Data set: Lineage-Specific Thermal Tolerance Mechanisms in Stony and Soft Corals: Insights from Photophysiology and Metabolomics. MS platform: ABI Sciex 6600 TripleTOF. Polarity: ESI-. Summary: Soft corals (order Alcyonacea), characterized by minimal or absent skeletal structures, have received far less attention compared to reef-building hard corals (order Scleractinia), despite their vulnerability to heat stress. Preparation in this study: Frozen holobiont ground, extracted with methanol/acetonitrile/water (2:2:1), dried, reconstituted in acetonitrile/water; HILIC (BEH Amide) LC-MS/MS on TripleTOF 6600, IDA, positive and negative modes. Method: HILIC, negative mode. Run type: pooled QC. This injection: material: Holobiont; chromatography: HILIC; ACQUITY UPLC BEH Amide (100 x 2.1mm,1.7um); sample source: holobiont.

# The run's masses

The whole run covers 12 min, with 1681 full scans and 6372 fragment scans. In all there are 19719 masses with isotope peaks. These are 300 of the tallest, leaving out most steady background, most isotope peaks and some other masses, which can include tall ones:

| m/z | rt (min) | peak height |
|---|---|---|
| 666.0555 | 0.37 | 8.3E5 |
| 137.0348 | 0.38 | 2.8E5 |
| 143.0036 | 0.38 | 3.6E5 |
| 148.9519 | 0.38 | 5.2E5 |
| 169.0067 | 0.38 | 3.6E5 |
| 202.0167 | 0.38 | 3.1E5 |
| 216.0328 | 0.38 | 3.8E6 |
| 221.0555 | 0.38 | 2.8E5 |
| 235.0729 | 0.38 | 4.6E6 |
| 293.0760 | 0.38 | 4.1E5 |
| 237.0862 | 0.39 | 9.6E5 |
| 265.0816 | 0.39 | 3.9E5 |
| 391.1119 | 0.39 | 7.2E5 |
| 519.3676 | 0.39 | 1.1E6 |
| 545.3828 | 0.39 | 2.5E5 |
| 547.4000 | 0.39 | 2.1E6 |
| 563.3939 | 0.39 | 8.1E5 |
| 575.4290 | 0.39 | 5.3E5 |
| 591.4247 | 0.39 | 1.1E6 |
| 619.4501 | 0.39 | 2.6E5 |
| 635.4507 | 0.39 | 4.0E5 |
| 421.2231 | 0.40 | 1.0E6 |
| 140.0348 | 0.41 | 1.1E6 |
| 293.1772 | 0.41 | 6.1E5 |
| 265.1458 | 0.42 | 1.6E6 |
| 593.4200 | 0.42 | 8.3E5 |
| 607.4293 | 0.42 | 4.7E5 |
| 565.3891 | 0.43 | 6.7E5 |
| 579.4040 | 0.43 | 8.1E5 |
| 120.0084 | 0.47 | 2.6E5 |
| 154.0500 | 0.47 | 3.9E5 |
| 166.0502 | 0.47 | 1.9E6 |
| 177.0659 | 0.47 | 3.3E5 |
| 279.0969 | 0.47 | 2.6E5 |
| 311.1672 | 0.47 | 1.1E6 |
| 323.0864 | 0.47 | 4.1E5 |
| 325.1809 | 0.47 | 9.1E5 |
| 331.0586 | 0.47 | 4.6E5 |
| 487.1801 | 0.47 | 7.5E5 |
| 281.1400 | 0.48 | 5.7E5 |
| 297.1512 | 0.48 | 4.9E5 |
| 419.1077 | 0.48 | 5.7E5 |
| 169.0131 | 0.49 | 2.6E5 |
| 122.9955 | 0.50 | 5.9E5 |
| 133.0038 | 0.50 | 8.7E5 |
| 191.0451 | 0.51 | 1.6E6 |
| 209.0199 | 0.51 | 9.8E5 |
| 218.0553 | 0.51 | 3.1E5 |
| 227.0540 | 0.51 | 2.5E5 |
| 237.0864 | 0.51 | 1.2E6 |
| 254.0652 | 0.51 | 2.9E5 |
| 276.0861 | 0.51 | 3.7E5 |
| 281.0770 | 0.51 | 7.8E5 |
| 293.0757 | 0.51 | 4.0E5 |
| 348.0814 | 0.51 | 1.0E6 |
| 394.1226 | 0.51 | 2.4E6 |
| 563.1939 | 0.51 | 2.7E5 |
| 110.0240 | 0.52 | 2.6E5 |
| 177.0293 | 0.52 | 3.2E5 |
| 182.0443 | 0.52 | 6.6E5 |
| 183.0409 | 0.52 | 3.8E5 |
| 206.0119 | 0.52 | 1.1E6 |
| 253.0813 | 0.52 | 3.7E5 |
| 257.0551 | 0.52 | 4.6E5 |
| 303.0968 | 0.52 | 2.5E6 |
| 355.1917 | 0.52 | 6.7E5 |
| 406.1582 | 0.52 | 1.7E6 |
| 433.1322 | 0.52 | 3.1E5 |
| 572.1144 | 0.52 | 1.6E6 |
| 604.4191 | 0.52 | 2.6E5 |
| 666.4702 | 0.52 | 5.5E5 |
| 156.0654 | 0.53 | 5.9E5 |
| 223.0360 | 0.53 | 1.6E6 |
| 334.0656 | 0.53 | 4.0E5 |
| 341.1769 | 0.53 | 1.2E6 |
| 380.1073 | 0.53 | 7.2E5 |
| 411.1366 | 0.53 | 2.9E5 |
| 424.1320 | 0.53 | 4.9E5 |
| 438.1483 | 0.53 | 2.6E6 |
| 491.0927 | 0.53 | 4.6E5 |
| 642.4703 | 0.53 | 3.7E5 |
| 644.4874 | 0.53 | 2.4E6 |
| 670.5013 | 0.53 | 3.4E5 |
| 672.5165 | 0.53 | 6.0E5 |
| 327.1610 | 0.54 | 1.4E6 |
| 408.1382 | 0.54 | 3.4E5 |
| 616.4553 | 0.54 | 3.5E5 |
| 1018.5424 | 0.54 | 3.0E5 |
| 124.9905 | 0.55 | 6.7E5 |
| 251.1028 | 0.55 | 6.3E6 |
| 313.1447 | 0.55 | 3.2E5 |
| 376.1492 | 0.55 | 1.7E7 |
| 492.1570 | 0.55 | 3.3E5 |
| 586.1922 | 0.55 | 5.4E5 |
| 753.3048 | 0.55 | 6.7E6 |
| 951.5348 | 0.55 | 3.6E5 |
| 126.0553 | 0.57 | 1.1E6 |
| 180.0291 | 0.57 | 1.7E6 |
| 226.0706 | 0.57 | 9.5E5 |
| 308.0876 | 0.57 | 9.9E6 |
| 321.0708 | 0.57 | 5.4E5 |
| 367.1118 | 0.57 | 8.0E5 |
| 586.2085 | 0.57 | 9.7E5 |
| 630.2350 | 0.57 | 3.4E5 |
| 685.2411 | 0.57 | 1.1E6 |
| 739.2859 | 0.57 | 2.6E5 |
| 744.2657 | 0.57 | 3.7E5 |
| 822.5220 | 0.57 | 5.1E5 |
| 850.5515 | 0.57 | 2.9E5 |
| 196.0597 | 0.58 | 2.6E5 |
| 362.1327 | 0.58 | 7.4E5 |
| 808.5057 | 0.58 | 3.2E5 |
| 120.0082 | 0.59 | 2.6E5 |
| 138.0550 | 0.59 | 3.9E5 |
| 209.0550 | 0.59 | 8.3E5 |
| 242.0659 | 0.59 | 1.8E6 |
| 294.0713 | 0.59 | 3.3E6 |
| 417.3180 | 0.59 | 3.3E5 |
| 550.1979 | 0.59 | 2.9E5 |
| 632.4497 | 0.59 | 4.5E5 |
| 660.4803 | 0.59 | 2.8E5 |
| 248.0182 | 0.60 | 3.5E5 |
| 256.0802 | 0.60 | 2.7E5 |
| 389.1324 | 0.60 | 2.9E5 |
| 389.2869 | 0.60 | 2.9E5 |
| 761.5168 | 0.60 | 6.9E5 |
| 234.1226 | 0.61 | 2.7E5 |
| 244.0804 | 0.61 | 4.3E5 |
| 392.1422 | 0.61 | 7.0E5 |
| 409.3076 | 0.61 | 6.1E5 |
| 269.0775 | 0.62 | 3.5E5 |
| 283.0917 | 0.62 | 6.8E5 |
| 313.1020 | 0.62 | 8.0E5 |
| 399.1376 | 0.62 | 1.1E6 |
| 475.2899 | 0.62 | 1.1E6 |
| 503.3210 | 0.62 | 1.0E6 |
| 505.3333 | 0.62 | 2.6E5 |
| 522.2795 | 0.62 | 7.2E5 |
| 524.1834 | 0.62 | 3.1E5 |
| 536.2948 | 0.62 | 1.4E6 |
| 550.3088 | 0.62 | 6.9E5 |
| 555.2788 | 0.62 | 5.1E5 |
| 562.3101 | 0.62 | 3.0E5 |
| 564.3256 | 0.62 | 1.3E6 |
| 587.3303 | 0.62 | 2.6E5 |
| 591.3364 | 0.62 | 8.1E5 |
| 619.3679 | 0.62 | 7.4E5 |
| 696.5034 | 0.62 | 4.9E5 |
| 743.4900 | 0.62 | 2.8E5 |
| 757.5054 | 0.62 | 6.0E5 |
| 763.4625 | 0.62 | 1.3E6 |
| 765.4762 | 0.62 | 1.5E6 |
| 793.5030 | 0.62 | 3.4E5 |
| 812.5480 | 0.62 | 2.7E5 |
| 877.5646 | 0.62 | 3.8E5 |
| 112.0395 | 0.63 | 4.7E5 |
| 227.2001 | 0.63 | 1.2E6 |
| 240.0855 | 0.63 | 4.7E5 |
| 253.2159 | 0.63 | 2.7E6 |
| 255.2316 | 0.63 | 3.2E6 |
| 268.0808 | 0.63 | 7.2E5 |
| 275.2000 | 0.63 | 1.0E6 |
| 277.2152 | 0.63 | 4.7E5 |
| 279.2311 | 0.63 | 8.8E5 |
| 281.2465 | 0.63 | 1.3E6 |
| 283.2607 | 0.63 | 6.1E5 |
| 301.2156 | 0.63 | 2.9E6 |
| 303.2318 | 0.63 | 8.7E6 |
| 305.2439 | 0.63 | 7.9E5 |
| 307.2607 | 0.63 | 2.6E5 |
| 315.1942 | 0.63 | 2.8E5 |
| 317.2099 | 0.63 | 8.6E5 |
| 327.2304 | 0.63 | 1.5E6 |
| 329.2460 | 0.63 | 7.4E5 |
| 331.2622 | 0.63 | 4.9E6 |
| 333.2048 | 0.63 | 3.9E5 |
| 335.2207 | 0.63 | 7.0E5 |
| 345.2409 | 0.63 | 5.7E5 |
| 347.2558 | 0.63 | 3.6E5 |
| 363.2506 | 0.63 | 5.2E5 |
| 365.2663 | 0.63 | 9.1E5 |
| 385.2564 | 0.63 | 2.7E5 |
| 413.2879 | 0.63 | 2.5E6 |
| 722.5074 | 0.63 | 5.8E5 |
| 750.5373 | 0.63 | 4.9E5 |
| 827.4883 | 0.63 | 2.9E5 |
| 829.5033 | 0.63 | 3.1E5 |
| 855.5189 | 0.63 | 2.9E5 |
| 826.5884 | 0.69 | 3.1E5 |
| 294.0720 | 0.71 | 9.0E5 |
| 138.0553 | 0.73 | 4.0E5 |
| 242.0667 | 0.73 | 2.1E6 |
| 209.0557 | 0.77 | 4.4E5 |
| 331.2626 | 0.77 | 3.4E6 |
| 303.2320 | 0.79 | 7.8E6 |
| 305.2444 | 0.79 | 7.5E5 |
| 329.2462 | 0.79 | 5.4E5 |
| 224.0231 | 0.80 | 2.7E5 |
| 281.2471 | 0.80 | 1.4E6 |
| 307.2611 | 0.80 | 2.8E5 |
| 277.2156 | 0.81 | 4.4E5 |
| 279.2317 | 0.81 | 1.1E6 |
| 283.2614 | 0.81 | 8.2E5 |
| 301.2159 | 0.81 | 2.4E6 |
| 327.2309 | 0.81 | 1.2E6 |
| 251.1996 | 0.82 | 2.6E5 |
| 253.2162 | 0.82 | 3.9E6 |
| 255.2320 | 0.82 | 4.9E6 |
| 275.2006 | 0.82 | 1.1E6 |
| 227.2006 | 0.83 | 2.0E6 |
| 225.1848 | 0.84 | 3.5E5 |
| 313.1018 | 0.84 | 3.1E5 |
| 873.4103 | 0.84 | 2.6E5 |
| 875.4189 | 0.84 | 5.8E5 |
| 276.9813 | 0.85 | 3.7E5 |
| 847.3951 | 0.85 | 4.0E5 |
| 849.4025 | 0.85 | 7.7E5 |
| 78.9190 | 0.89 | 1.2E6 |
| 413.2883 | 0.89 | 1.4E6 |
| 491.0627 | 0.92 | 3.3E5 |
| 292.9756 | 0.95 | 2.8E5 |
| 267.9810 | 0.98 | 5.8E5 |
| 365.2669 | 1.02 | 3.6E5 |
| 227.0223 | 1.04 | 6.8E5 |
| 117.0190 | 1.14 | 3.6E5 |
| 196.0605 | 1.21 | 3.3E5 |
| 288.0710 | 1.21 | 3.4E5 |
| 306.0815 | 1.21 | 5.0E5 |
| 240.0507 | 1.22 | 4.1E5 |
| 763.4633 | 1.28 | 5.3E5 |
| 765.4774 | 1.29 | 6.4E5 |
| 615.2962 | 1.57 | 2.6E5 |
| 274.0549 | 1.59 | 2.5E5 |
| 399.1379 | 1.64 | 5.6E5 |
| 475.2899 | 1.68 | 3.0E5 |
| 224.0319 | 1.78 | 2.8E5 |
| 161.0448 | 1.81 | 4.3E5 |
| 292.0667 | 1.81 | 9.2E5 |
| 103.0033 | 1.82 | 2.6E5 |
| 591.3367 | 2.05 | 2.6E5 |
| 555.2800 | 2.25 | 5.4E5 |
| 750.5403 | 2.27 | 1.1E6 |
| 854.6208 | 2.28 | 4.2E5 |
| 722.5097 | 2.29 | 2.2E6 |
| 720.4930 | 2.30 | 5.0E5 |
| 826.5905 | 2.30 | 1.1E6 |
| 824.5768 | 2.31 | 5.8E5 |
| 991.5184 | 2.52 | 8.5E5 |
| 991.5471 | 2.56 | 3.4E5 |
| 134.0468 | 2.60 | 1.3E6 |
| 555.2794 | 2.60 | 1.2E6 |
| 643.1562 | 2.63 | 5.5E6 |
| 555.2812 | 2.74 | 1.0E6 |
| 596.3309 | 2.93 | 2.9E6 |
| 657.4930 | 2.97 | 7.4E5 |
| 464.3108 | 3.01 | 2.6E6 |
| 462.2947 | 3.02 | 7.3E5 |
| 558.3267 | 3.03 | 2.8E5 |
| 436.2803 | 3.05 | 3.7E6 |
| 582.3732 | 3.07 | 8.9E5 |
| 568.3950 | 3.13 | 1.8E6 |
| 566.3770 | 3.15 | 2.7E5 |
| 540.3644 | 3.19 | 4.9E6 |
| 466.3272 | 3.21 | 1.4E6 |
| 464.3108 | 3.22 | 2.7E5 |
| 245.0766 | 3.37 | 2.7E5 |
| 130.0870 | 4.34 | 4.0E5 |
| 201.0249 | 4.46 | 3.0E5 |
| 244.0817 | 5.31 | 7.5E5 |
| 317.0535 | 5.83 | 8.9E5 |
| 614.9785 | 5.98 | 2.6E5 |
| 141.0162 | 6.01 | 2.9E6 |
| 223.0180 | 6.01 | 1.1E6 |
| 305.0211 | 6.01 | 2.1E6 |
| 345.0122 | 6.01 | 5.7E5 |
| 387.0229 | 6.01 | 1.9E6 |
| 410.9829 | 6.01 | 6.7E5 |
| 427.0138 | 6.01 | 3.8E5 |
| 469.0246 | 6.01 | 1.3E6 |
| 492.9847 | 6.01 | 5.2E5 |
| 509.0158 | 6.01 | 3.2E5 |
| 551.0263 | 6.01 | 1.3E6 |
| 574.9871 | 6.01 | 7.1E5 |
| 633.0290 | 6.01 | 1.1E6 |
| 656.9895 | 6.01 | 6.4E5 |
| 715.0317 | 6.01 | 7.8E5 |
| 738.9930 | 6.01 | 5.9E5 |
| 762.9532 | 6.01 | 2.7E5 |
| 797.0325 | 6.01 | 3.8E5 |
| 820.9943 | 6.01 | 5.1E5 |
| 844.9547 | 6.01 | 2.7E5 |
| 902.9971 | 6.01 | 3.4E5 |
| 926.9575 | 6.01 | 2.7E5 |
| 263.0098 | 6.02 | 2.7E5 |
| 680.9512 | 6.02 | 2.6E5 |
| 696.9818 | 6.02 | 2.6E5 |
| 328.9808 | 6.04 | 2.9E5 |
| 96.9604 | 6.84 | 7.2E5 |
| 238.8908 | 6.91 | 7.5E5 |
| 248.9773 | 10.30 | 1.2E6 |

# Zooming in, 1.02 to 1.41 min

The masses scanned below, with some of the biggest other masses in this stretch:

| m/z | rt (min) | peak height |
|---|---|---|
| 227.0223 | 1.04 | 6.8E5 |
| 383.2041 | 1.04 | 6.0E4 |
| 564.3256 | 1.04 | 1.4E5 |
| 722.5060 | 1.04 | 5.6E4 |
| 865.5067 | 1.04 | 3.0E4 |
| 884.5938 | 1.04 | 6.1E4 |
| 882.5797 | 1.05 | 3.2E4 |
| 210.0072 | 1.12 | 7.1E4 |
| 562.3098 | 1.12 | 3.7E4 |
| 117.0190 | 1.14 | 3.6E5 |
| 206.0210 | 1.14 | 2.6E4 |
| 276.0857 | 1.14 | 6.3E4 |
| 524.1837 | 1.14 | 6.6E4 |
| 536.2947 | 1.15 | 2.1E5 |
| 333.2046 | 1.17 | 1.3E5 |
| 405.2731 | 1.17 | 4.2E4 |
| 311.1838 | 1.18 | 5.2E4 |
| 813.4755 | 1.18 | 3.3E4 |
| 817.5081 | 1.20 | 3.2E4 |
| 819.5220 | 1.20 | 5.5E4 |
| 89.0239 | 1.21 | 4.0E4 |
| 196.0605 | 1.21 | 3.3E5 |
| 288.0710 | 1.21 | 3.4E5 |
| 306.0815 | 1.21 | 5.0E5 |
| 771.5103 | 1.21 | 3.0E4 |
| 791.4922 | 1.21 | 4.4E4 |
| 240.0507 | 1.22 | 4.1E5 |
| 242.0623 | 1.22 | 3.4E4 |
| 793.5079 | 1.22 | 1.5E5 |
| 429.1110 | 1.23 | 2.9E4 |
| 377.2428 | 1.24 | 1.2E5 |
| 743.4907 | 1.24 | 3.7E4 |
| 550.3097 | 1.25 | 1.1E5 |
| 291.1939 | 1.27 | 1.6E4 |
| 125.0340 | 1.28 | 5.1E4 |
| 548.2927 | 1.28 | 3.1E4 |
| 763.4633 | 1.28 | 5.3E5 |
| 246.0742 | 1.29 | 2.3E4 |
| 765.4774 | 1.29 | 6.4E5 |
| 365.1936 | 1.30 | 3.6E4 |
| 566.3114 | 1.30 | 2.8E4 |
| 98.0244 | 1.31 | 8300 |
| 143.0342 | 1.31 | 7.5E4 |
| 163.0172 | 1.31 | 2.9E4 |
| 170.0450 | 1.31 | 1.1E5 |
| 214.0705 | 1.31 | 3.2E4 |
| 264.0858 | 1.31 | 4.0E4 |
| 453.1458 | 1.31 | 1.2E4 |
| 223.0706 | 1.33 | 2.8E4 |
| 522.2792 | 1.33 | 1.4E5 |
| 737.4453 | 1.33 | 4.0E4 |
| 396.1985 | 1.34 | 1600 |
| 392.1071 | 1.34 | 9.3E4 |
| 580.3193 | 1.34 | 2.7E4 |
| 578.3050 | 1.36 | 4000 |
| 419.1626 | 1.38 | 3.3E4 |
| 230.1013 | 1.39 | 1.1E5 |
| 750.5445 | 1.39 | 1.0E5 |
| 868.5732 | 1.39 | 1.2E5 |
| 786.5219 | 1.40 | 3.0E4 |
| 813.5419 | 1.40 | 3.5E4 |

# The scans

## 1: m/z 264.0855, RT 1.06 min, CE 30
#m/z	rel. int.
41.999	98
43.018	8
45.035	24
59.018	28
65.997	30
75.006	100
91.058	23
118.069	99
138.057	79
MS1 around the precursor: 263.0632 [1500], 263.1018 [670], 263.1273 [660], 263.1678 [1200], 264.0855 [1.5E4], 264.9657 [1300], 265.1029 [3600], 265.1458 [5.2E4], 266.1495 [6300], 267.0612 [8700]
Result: The ion is C13H14NO5-. Much of the strong signal is not assigned to this ion.

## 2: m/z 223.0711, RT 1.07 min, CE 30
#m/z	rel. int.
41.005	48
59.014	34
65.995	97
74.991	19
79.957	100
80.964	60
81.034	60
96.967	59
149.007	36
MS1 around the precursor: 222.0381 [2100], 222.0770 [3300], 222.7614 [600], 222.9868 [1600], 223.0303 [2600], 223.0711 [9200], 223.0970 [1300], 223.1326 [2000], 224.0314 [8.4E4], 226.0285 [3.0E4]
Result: Low-mass fragments fit 59.014 C2H3O2-, 41.005 C2HO-.

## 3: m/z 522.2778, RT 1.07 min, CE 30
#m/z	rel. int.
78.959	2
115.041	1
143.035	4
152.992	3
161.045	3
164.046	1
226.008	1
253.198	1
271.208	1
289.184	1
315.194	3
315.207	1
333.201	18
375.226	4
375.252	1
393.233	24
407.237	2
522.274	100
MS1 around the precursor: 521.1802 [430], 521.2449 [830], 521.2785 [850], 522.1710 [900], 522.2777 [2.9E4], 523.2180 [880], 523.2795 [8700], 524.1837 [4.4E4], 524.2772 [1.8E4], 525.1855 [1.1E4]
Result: Formula candidates: C24H46NO7P2-, score 0.09. Mass differences fit C5H7NO3 to 393.233.

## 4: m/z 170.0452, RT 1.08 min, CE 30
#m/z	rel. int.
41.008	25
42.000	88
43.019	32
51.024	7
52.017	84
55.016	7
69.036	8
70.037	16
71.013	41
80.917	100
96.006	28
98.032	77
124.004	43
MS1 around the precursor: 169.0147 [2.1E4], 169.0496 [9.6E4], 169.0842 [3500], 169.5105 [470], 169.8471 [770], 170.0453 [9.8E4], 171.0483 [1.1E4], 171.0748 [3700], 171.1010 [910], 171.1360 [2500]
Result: Best ion formula, uncertain: C7H8NO4-. Another ion of the same compound would help confirm this. (p = 0.79).
Peak assignments:
  42.000 CNO-
  43.019 C2H3O-
  51.024 C4H3-
  52.017 C3H2N-
  69.036 C4H5O-
  71.013 C3H3O2- (C4H5NO2 lost)

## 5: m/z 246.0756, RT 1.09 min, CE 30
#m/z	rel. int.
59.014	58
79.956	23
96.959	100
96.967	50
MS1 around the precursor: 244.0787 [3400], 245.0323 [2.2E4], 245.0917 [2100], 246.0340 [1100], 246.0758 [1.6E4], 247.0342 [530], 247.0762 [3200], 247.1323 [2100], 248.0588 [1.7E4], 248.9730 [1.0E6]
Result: The ion is C13H12NO4-. Another ion of the same compound would help confirm this. Much of the strong signal is not assigned to this ion.

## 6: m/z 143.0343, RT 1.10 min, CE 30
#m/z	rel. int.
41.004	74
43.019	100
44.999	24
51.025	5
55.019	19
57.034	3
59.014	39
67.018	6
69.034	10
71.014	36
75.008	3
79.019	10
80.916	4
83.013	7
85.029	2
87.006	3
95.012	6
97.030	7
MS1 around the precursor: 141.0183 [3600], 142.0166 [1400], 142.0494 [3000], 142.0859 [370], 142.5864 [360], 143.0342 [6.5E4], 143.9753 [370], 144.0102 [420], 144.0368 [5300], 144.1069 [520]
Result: The ion is C6H7O4-. (p = 1.00).
Peak assignments:
  41.004 C2HO-
  43.019 C2H3O-
  44.999 CHO2- (C5H6O2 lost)
  51.025 C4H3- (C2H4O4 lost)
  55.019 C3H3O- (C3H4O3 lost)
  59.014 C2H3O2- (C4H4O2 lost)
  67.018 C4H3O- (C2H4O3 lost)
  69.034 C4H5O- (C2H2O3 lost)
  71.014 C3H3O2- (C3H4O2 lost)
  79.019 C5H3O- (CH2O2 + H2O lost)
  83.013 C4H3O2- (C2H4O2 lost)
  95.012 C5H3O2- (CH4O2 lost)
  97.030 C5H5O2- (CH2O2 lost)

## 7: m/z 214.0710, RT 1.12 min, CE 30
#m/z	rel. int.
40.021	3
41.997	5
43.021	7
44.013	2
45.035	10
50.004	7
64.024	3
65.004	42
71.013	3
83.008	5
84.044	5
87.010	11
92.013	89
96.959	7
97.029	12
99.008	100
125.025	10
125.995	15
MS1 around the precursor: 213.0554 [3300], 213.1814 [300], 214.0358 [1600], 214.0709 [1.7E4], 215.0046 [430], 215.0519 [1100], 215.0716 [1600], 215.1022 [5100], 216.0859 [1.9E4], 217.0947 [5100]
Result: Best ion formula, uncertain: C9H12NO5-. (p = 0.53).
Peak assignments:
  41.997 CNO-
  45.035 C2H5O-
  50.004 C3N-
  65.004 C4HO-
  84.044 C4H6NO-
  87.010 C3H3O3-
  97.029 C5H5O2-
  99.008 C4H3O3-
  125.025 C6H5O3- (C3H7NO2 lost)

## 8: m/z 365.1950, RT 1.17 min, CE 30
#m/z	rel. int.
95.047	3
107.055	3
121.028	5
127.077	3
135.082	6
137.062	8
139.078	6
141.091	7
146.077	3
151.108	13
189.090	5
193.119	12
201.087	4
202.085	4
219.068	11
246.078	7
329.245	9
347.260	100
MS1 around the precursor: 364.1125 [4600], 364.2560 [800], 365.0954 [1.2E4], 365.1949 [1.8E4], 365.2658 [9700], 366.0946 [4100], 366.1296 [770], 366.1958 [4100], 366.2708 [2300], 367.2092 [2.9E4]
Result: Best ion formula, uncertain: C20H29O6-. Another ion of the same compound would help confirm this. Much of the strong signal is not assigned to this ion. The spectrum may be mixed.

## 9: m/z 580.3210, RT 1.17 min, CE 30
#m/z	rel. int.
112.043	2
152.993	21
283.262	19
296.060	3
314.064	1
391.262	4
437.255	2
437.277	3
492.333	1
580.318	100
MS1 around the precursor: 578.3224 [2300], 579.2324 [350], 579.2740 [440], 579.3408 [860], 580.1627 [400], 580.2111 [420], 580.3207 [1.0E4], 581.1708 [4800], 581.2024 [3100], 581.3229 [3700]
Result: Best ion formula, uncertain: C27H51NO10P-. (p = 0.54).
Chance of each structure for C27H52NO10P [M-H]-:
  CCCCCCCCCCCCCCCCCC(=O)OCC(O)COP(=O)(O)OCC(NC(=O)CC)C(=O)O (7%)
  CCCCCCCCCCCCCCCCCC(=O)OCC(O)COP(=O)(O)OCCNC(=O)CCC(=O)O (in silico) (3%)
  something else (90%)
Peak assignments:
  283.262 C18H35O2-
  391.262 C20H40O5P-
  437.255 C24H37O7-
  580.318 precursor

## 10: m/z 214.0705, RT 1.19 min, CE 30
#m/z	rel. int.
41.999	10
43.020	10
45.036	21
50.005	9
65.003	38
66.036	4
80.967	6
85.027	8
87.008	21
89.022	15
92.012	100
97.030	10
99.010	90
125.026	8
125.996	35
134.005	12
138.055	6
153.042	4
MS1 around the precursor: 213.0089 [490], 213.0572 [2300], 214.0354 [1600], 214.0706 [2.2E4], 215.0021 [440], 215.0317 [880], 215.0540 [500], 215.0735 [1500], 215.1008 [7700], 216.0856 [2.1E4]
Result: Best ion formula, uncertain: C9H12NO5-. (p = 0.53).
Peak assignments:
  41.999 CNO-
  43.020 C2H3O-
  45.036 C2H5O-
  50.005 C3N-
  65.003 C4HO-
  66.036 C4H4N-
  87.008 C3H3O3-
  97.030 C5H5O2-
  99.010 C4H3O3-
  125.026 C6H5O3- (C3H7NO2 lost)
  138.055 C7H8NO2- (C2H4O3 lost)

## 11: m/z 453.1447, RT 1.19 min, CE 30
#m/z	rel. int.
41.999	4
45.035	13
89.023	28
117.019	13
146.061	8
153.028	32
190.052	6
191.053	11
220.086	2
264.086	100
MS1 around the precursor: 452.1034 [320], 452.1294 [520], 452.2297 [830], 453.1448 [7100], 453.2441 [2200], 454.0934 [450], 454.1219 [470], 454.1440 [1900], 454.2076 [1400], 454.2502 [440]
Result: Formula candidates: C19H25N4O7S-, score 0.31. Low-mass fragments fit 89.023 C3H5O3-, 45.035 C2H5O-. Possible markers: 89.023 (lactate).

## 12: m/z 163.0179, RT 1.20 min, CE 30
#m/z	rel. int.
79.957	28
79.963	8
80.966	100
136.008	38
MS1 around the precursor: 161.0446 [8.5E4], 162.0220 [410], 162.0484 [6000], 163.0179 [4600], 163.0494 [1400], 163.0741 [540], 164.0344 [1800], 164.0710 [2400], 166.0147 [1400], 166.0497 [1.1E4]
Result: C4H7N2O3S-; most likely C4H8N2O3S as [M-H]-. No structure assigned. (p = 1.00).
Chance of each structure for C4H8N2O3S [M-H]-:
  2-(cyanomethylamino)ethanesulfonic acid, N#CCNCCS(=O)(=O)O (24%)
  N#CC(N)CCS(=O)(=O)O (in silico) (4%)
  something else (72%)
Peak assignments:
  80.966 HO3S- (C4H6N2 lost)
  136.008 C3H6NO3S- (HCN lost)

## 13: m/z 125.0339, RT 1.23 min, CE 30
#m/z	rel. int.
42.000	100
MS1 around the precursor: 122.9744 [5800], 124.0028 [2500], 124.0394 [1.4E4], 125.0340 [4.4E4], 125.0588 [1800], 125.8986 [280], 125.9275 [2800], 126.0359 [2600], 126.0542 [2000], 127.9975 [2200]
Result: Best ion formula, uncertain: C5H5N2O2-. This scan alone may not settle the call. (p = 0.89).
Chance of each structure for C5H6N2O2 [M-H]-:
  Thymine, Cc1cnc(O)nc1O (17%)
  something else (83%)
Peak assignments:
  42.000 CNO- (C4H5NO lost)

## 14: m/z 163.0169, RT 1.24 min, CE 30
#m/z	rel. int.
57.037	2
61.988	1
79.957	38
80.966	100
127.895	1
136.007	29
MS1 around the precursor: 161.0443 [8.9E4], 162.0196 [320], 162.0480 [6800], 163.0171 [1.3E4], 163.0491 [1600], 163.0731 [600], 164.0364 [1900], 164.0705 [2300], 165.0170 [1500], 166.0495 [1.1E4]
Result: C4H7N2O3S-; most likely C4H8N2O3S as [M-H]-. No structure assigned. (p = 1.00).
Chance of each structure for C4H8N2O3S [M-H]-:
  2-(cyanomethylamino)ethanesulfonic acid, N#CCNCCS(=O)(=O)O (24%)
  N#CC(N)CCS(=O)(=O)O (in silico) (4%)
  something else (72%)
Peak assignments:
  80.966 HO3S- (C4H6N2 lost)
  136.007 C3H6NO3S- (HCN lost)

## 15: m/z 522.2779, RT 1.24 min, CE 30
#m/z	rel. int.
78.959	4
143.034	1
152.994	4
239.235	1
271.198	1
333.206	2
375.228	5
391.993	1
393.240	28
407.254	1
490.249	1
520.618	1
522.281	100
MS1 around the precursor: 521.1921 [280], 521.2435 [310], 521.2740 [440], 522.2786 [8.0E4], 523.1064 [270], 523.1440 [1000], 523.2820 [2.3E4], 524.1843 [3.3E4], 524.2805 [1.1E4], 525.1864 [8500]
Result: Formula candidates: C24H46NO7P2-, score 0.18. Mass differences fit C5H7NO3 to 393.240.

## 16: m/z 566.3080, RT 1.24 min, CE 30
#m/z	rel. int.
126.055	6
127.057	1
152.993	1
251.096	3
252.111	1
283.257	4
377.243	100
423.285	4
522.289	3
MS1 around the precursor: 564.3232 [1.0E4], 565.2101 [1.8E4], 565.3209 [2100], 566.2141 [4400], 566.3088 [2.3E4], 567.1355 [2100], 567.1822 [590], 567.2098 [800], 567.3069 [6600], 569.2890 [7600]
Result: Best ion formula, uncertain: C26H49NO10P-. (p = 0.54).
Peak assignments:
  126.055 C6H8NO2-
  377.243 C19H38O5P-
  423.285 C21H44O6P-

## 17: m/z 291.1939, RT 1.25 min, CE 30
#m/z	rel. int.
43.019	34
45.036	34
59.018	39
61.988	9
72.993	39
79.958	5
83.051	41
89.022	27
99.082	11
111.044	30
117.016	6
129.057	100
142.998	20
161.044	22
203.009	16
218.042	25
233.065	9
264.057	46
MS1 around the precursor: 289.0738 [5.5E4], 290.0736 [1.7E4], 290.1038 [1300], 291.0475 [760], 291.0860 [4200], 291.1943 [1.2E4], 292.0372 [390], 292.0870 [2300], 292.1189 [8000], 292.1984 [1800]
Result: Tentatively the lipid FA 18:4;O (C18H28O3, [M-H]-). This scan alone may not settle the call. (p = 0.57).
Peak assignments:
  43.019 C2H3O-
  45.036 C2H5O-
  72.993 C2HO3-
  83.051 C5H7O-
  89.022 C3H5O3-
  99.082 C6H11O-
  111.044 C6H7O2-
  129.057 C6H9O3-

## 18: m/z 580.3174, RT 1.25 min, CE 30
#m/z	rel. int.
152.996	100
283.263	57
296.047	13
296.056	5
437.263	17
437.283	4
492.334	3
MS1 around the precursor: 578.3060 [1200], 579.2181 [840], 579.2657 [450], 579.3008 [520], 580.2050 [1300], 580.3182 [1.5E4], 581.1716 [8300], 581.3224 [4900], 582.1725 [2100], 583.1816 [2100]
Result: Best ion formula, uncertain: C27H51NO10P-. (p = 0.54).
Chance of each structure for C27H52NO10P [M-H]-:
  CCCCCCCCCCCCCCCCCC(=O)OCC(O)COP(=O)(O)OCC(NC(=O)CC)C(=O)O (7%)
  CCCCCCCCCCCCCCCCCC(=O)OCC(O)COP(=O)(O)OCCNC(=O)CCC(=O)O (in silico) (3%)
  something else (90%)
Peak assignments:
  152.996 C3H6O5P-
  283.263 C18H35O2-
  437.283 C25H42O4P-

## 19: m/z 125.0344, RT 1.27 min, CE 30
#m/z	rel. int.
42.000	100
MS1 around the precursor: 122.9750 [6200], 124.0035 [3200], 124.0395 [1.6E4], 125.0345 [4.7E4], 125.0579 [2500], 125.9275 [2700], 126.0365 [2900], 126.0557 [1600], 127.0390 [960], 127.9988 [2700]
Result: The ion is C5H5N2O2-. This scan alone may not settle the call. (p = 0.91).
Chance of each structure for C5H6N2O2 [M-H]-:
  Thymine, Cc1cnc(O)nc1O (17%)
  something else (83%)
Peak assignments:
  42.000 CNO- (C4H5NO lost)

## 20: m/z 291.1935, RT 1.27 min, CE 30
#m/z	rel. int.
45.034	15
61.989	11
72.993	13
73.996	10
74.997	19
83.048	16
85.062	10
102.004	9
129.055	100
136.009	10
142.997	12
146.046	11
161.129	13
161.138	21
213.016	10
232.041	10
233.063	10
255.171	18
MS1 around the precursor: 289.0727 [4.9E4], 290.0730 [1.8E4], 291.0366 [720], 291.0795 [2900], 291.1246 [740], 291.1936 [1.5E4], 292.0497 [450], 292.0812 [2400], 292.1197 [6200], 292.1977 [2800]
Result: The ion is C18H27O3-. This scan alone may not settle the call.

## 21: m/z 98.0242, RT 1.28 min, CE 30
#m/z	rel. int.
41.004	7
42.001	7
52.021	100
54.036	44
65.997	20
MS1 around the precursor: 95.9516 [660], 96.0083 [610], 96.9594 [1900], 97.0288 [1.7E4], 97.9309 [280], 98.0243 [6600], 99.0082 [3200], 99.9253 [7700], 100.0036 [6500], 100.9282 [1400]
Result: The ion is C4H4NO2-. (p = 0.99).
Peak assignments:
  41.004 C2HO- (C2H3NO lost)
  52.021 C3H2N- (CH2O2 lost)
  54.036 C3H4N- (CO2 lost)
  65.997 C3NO- (CH4O lost)

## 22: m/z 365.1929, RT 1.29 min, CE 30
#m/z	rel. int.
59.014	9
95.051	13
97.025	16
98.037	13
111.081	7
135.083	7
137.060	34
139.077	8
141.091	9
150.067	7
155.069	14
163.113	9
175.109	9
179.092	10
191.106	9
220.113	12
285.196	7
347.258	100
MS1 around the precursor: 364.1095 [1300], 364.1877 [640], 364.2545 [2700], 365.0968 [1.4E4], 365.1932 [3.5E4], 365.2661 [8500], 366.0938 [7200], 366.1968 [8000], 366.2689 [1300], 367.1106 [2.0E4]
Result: Low-mass fragments fit 59.014 C2H3O2-.

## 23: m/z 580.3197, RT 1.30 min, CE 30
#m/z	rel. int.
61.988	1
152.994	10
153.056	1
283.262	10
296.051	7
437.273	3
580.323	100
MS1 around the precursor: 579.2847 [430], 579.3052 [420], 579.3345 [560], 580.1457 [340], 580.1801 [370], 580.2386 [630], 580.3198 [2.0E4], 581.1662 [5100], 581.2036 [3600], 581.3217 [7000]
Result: Formula candidates: C27H51NO10P-, score 0.23.

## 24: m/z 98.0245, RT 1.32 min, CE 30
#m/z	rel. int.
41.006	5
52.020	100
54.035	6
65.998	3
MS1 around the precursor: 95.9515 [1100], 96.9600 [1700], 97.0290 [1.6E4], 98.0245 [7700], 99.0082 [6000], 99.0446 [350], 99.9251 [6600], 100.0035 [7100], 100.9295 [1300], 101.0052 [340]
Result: The ion is C4H4NO2-. (p = 0.99).
Peak assignments:
  52.020 C3H2N- (CH2O2 lost)
  54.035 C3H4N- (CO2 lost)

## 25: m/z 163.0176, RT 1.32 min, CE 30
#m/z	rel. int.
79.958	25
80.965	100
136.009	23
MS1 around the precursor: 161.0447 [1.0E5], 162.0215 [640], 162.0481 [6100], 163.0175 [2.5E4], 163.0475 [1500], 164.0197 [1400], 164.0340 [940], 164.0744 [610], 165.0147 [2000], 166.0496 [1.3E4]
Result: C4H7N2O3S-; most likely C4H8N2O3S as [M-H]-. No structure assigned. (p = 1.00).
Chance of each structure for C4H8N2O3S [M-H]-:
  2-(cyanomethylamino)ethanesulfonic acid, N#CCNCCS(=O)(=O)O (24%)
  N#CC(N)CCS(=O)(=O)O (in silico) (4%)
  something else (72%)
Peak assignments:
  80.965 HO3S- (C4H6N2 lost)
  136.009 C3H6NO3S- (HCN lost)

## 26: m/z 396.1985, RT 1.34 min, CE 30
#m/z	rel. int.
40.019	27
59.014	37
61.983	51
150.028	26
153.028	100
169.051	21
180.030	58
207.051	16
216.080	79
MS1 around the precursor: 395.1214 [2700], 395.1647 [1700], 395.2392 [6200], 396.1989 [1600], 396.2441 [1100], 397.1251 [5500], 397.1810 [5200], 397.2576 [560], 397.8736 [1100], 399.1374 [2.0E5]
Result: Low-mass fragments fit 59.014 C2H3O2-, 40.019 C2H2N-. The spectrum may be mixed.

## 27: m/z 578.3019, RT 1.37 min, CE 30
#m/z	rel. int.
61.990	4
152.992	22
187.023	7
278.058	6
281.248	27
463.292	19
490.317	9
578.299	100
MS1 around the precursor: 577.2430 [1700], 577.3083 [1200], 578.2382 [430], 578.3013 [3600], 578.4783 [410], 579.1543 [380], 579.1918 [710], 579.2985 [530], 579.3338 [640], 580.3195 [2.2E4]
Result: Formula candidates: C27H49NO10P-, score 0.10.

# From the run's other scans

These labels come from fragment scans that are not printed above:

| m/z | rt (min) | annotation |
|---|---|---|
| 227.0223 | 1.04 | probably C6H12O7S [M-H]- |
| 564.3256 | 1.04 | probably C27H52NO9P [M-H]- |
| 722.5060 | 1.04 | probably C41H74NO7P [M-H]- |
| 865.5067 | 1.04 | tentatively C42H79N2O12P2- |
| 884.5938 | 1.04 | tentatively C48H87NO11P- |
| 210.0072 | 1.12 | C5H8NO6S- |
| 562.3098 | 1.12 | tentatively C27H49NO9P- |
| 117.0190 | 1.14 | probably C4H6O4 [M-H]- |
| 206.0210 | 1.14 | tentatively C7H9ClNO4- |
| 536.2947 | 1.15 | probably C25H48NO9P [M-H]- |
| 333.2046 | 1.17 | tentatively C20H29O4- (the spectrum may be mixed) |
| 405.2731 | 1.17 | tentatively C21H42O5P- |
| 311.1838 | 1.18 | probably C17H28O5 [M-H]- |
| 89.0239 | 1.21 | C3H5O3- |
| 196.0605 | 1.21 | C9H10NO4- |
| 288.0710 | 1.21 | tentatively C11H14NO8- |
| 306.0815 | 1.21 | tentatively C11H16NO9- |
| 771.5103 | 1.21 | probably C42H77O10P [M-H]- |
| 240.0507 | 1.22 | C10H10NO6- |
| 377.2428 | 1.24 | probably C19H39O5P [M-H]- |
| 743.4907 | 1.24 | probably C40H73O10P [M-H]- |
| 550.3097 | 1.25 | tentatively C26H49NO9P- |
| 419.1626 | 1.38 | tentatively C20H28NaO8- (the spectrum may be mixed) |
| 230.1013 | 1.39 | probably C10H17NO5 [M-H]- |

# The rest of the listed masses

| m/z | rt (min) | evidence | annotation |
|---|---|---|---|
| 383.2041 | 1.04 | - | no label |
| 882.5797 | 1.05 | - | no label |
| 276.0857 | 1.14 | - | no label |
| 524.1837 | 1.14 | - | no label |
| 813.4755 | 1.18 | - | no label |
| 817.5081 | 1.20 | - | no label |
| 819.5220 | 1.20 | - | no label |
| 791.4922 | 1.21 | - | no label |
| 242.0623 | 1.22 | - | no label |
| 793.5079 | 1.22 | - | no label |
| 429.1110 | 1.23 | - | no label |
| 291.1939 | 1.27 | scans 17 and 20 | tentatively FA 18:4;O, C18H28O3 [M-H]- |
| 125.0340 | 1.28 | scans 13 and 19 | tentatively C5H5N2O2- |
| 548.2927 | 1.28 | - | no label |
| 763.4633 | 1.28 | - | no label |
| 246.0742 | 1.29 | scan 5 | probably C13H12NO4- (the spectrum may be mixed) |
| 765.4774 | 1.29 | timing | probably [M+Na-2H]- of the molecule that gives 743.4907 (C40H73O10P) |
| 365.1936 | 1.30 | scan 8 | tentatively C20H29O6- (the spectrum may be mixed) |
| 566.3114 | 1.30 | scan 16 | tentatively C26H49NO10P- |
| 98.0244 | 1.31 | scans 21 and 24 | C4H4NO2- |
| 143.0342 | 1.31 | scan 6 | C6H7O4- |
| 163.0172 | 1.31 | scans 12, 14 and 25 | probably C4H8N2O3S [M-H]- |
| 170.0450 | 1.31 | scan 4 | tentatively C7H8NO4- |
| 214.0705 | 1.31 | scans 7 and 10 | tentatively C9H12NO5- |
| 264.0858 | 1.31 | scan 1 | probably C13H14NO5- (the spectrum may be mixed) |
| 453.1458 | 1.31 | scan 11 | no label |
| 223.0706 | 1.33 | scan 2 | no label |
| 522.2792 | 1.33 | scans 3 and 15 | no label |
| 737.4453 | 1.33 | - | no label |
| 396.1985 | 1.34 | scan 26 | no label |
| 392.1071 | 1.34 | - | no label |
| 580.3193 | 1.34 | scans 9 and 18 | tentatively C27H51NO10P- |
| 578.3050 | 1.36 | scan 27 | no label |
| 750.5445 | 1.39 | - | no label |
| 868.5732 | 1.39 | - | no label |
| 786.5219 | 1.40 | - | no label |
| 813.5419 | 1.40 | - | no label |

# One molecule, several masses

- At 1.24 min, 2 masses probably come from one molecule, C40H73O10P: 743.4907 [M-H]- and 765.4774 [M+Na-2H]-.